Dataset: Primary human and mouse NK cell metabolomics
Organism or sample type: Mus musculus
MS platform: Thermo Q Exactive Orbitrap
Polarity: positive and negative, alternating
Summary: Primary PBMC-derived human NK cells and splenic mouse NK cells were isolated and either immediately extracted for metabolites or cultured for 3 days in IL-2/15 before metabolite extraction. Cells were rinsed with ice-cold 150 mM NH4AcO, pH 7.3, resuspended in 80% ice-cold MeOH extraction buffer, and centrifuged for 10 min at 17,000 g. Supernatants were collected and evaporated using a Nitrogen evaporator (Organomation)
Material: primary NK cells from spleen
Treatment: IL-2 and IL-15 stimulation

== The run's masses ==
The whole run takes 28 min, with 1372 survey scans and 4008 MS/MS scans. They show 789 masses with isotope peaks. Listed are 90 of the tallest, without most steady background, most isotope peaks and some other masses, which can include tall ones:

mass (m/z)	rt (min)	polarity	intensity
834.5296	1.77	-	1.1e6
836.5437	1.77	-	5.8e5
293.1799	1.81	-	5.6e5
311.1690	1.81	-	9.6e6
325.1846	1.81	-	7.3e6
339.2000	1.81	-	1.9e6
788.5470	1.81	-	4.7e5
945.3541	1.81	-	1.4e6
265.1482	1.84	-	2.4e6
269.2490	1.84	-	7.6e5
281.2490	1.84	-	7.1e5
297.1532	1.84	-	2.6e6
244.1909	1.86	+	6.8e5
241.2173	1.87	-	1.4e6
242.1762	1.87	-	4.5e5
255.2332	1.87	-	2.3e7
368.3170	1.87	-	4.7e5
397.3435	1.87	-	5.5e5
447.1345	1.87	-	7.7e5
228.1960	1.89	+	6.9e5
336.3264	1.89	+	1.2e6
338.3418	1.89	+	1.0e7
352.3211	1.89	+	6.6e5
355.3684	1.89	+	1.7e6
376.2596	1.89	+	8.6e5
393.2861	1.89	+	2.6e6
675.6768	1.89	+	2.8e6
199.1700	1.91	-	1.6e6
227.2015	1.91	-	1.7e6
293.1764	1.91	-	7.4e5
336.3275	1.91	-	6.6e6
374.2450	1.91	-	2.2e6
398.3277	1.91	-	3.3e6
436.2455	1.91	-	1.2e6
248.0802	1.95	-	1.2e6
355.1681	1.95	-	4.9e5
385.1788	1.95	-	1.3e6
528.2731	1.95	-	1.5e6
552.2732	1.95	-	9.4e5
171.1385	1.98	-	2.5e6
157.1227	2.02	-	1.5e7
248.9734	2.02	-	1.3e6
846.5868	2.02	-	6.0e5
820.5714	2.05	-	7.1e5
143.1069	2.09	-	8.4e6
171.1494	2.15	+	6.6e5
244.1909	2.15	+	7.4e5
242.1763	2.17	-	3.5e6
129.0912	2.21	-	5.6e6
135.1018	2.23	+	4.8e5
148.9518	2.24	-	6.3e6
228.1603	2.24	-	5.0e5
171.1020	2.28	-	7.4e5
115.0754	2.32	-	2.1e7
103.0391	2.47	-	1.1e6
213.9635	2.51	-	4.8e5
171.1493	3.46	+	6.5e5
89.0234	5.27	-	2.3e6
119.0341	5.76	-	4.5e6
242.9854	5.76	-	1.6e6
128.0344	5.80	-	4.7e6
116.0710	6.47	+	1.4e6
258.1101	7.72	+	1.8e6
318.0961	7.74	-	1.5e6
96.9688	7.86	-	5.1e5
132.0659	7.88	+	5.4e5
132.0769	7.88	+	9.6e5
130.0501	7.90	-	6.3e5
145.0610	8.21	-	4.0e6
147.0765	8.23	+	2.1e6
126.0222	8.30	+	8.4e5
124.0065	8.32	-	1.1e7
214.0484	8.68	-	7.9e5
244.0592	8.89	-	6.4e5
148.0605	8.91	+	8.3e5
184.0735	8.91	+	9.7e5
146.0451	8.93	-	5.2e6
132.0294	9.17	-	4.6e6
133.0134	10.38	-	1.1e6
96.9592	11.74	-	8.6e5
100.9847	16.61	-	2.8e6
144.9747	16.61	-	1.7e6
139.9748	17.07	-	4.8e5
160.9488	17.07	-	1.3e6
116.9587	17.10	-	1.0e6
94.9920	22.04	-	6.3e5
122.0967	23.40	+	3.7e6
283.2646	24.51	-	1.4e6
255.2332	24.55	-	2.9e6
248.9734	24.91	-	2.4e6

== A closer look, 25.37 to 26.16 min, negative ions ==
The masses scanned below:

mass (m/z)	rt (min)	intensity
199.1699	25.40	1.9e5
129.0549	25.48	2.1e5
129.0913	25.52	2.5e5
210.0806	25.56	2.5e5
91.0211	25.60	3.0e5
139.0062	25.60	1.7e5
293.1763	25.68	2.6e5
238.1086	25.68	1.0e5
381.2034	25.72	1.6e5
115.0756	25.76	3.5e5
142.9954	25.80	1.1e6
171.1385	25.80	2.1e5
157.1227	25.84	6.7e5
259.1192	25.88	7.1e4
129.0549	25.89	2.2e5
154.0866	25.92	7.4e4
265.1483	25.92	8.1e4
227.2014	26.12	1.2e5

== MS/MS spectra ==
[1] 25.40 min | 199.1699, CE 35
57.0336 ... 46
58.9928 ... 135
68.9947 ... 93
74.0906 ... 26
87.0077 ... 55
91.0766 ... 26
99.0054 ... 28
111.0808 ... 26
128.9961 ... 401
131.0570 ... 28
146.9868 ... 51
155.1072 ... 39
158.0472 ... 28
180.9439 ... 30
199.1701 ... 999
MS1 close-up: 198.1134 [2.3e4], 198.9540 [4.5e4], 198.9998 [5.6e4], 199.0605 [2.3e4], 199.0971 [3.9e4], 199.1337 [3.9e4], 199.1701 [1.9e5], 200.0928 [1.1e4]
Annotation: Fragments with one fitting formula: 91.0766 C4H11O2-, 57.0336 C3H5O-. Formula: undetermined. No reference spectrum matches. The spectrum may be mixed.

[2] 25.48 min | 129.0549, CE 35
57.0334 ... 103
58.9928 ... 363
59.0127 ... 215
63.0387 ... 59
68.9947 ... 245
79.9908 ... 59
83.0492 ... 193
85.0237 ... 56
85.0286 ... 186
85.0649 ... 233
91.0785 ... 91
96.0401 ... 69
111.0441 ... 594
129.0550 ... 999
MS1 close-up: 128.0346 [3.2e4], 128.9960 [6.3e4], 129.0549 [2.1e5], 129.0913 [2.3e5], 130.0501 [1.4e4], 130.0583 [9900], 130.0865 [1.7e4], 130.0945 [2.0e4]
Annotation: Best ion formula, uncertain: C6H9O3-. Confidence 0.77. The spectrum may be mixed.
Annotated peaks: 57.0334: C3H5O- (C3H4O2 lost); 59.0127: C2H3O2- (C4H6O lost); 83.0492: C5H7O- (CH2O2 lost); 85.0286: C4H5O2- (C2H4O lost); 85.0649: C5H9O- (CO2 lost); 111.0441: C6H7O2- (H2O lost); 129.0550: C6H9O3- precursor

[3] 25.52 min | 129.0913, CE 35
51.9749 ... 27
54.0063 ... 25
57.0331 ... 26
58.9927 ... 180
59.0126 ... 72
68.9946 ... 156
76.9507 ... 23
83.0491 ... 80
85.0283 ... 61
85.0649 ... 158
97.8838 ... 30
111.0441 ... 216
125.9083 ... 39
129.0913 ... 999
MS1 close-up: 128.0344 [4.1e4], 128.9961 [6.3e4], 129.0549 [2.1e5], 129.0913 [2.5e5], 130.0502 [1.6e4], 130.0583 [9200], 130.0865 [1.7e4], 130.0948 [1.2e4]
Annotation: C7H13O2-; most likely C7H14O2 as [M-H]-. No structure assigned. The spectrum may be mixed.

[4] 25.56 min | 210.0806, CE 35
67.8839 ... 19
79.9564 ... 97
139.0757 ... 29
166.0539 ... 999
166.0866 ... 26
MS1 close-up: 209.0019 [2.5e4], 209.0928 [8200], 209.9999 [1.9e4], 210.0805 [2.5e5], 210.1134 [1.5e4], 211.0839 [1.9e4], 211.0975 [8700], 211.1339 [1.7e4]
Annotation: Formula candidates: C7H16NO4S- 0.63. The first would be C7H17NO4S as [M-H]-. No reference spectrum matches.

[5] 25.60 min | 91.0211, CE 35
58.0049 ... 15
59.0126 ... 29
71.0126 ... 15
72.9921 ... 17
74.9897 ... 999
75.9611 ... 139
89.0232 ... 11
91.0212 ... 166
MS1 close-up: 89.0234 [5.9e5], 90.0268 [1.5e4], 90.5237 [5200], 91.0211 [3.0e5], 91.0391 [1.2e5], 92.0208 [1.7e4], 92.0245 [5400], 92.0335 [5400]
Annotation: Formula candidates: C3H7OS- 0.18. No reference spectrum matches.

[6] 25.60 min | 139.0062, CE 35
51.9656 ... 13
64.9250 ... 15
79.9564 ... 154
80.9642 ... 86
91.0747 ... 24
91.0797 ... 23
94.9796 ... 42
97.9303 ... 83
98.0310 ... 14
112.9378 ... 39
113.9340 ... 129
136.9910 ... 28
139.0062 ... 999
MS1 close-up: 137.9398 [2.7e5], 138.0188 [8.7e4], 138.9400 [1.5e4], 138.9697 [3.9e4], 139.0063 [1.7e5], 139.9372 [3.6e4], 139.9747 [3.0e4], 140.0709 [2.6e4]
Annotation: Likely inorganic or metal-containing ion. Confidence 0.80.

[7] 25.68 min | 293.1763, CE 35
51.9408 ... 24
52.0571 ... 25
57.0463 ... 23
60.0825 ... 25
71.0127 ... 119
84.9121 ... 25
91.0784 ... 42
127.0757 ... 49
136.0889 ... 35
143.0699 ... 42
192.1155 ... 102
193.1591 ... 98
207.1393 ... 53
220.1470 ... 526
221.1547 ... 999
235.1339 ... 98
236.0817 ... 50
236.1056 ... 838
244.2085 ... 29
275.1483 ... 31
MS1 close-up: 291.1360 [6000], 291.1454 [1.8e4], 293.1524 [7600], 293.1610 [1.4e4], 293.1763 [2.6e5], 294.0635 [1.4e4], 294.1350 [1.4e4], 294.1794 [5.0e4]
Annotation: [M-H]- of C17H26O4; a weak lead is CC(C)(C)C1=CC(O)(CCC(=O)O)C=C(C(C)(C)C)C1=O or something close to it. Confidence 0.51.
Annotated peaks: 71.0127: C3H3O2-; 91.0784: C4H11O2-; 127.0757: C7H11O2- (C10H14O2 lost); 193.1591: C13H21O- (C4H4O3 lost); 207.1393: C13H19O2- (C4H6O2 lost); 221.1547: C14H21O2- (C3H4O2 lost); 235.1339: C14H19O3- (C3H6O lost)
Candidates for C17H26O4 [M-H]-, with the chance of each: CC(C)(C)C1=CC(O)(CCC(=O)O)C=C(C(C)(C)C)C1=O, p=0.33; 2-(3,5-ditert-butyl-4-hydroxyphenoxy)propanoic acid, CC(Oc1cc(C(C)(C)C)c(O)c(C(C)(C)C)c1)C(=O)O, p=0.10; none of these, p=0.57

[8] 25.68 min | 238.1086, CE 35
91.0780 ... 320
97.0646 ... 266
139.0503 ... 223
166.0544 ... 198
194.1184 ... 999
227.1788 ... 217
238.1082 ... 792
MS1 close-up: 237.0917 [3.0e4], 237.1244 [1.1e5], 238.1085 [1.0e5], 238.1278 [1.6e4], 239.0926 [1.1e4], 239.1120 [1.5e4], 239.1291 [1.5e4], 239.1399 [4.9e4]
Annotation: Losses from the precursor: CO2 to 194.1184. Formula candidates: C12H16NO4- 0.81. The first would be C12H17NO4 as [M-H]-. Under C12H16NO4-: peaks explained: 194.1184 C11H16NO2-, 97.0646 C6H9O-, 91.0780 C4H11O2-. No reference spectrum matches.

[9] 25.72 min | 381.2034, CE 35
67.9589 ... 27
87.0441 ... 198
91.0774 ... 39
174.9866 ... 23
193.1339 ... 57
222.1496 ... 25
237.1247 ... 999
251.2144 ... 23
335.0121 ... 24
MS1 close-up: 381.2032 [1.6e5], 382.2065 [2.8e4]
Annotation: Fragments with one fitting formula: 87.0441 C4H7O2-. Formula candidates: C19H29N2O6- 0.50. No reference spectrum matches.

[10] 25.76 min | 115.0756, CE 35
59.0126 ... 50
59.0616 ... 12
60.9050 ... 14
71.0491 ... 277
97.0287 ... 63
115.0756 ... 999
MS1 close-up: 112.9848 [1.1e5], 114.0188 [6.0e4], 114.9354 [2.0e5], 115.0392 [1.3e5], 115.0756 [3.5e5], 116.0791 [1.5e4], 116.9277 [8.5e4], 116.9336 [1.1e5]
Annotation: Best ion formula, uncertain: C6H11O2-. Confidence 0.54.
Annotated peaks: 59.0126: C2H3O2- (C4H8 lost); 71.0491: C4H7O- (C2H4O lost); 115.0756: C6H11O2- precursor
Candidates for C6H12O2 [M-H]-, with the chance of each: Cyclohexane-1,2-diol, OC1CCCCC1O, p=0.36; none of these, p=0.64

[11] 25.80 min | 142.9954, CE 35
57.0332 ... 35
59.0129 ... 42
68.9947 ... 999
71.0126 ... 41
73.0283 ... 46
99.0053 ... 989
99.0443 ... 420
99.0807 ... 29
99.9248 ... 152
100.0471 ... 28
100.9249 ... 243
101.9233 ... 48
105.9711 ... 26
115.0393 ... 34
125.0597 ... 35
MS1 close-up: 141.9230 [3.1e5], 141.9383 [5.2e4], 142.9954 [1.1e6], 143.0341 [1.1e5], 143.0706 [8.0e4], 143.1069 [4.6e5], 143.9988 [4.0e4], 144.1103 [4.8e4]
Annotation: Losses from the precursor: CO2 to 99.0053, C2H2O3 to 68.9947. Formula: undetermined. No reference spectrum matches.

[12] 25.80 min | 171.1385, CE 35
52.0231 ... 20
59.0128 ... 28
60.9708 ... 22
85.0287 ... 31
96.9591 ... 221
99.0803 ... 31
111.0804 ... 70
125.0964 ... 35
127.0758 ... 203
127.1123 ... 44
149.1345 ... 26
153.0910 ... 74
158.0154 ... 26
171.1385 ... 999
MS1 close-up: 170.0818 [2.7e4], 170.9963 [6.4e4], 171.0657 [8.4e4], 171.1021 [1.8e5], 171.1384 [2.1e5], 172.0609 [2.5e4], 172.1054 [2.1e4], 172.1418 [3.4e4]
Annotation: Best ion formula, uncertain: C10H19O2-. Confidence 0.73. The spectrum may be mixed.
Annotated peaks: 59.0128: C2H3O2- (C8H16 lost); 85.0287: C4H5O2- (C6H14 lost); 99.0803: C6H11O- (C4H8O lost); 111.0804: C7H11O- (C3H8O lost); 125.0964: C8H13O- (C2H6O lost); 127.0758: C7H11O2- (C3H8 lost); 127.1123: C8H15O- (C2H4O lost); 171.1385: C10H19O2- precursor

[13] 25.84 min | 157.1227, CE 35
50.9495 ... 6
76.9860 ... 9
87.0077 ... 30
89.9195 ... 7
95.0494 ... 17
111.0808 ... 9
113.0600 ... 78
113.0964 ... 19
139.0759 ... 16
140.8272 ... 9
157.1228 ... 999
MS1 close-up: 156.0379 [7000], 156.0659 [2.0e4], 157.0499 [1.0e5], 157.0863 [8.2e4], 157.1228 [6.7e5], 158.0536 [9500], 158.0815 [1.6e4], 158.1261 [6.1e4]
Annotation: Losses from the precursor: C2H6O to 111.0808. Formula: undetermined. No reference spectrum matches.

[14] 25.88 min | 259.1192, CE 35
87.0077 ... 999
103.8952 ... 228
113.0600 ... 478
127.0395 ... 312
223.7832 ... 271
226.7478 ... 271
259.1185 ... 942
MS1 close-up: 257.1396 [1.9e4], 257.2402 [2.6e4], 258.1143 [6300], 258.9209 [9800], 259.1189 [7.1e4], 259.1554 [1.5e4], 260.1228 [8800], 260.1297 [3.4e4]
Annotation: Losses from the precursor: C6H10O4 to 113.0600. Formula candidates: C12H19O6- 0.64. Under C12H19O6-: assigned product ions: 127.0395 C6H7O3-, 113.0600 C6H9O2-, 87.0077 C3H3O3-. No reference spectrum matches.

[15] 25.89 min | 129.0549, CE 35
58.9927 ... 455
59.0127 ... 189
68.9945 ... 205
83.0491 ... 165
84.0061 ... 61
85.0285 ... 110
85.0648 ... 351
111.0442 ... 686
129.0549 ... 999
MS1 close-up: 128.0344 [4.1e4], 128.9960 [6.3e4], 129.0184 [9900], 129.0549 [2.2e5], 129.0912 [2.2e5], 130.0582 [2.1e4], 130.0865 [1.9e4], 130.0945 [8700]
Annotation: Best ion formula, uncertain: C6H9O3-. Confidence 0.77. The spectrum may be mixed.
Annotated peaks: 59.0127: C2H3O2- (C4H6O lost); 83.0491: C5H7O- (CH2O2 lost); 85.0285: C4H5O2- (C2H4O lost); 85.0648: C5H9O- (CO2 lost); 111.0442: C6H7O2- (H2O lost); 129.0549: C6H9O3- precursor

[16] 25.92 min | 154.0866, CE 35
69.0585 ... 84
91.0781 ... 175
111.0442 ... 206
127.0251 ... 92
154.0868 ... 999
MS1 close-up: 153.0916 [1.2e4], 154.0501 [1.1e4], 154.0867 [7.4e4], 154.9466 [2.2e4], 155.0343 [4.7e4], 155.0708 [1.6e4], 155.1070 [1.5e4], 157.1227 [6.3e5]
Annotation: Best ion formula, uncertain: C8H12NO2-. Confidence 0.54.
Annotated peaks: 111.0442: C6H7O2- (C2H5N lost); 154.0868: C8H12NO2- precursor

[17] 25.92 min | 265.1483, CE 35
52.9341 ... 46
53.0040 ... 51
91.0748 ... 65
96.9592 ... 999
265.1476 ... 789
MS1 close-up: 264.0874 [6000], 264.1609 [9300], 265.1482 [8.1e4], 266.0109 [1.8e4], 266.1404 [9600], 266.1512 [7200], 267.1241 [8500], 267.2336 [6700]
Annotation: Best ion formula, uncertain: C12H25O4S-. Confidence 0.54.
Annotated peaks: 53.0040: C3HO-; 96.9592: HO4S- (C12H24 lost); 265.1476: C12H25O4S- precursor

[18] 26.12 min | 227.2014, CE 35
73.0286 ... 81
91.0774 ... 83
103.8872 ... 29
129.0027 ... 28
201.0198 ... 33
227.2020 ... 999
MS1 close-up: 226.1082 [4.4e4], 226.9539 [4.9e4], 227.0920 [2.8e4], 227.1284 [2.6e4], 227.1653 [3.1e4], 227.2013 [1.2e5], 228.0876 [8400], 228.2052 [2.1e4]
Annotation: Best ion formula, uncertain: C14H27O2-. Confidence 0.52. The spectrum may be mixed.
Annotated peaks: 73.0286: C3H5O2- (C11H22 lost); 91.0774: C4H11O2- (C10H16 lost); 227.2020: C14H27O2- precursor

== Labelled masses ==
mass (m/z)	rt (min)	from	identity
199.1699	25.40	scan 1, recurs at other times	unknown (perhaps background, or a peak's tail)
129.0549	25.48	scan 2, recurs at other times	tentatively C6H9O3- (the spectrum may be mixed) (perhaps background, or a peak's tail)
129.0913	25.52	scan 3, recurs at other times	probably C7H14O2 [M-H]- (the spectrum may be mixed) (perhaps background, or a peak's tail)
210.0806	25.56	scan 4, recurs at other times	unknown (perhaps background, or a peak's tail)
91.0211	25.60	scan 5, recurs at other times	unknown (perhaps background, or a peak's tail)
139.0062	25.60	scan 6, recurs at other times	probably an inorganic or metal-containing ion (perhaps background, or a peak's tail)
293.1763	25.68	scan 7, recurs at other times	tentatively CC(C)(C)C1=CC(O)(CCC(=O)O)C=C(C(C)(C)C)C1=O or an isomer, C17H26O4 [M-H]-, usually a lab contaminant (perhaps background, or a peak's tail)
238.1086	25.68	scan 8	unknown
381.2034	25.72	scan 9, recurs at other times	unknown (perhaps background, or a peak's tail)
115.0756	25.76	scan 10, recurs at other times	tentatively C6H11O2- (perhaps background, or a peak's tail)
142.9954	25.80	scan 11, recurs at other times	unknown (perhaps background, or a peak's tail)
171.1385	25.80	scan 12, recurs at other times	tentatively C10H19O2- (the spectrum may be mixed) (perhaps background, or a peak's tail)
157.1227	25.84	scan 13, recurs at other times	unknown (perhaps background, or a peak's tail)
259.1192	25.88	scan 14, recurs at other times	unknown (perhaps background, or a peak's tail)
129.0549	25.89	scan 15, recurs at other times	tentatively C6H9O3- (the spectrum may be mixed) (perhaps background, or a peak's tail)
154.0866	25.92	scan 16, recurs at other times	tentatively C8H12NO2- (perhaps background, or a peak's tail)
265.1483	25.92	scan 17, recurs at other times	tentatively C12H25O4S- (perhaps background, or a peak's tail)
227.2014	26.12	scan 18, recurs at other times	tentatively C14H27O2- (the spectrum may be mixed) (perhaps background, or a peak's tail)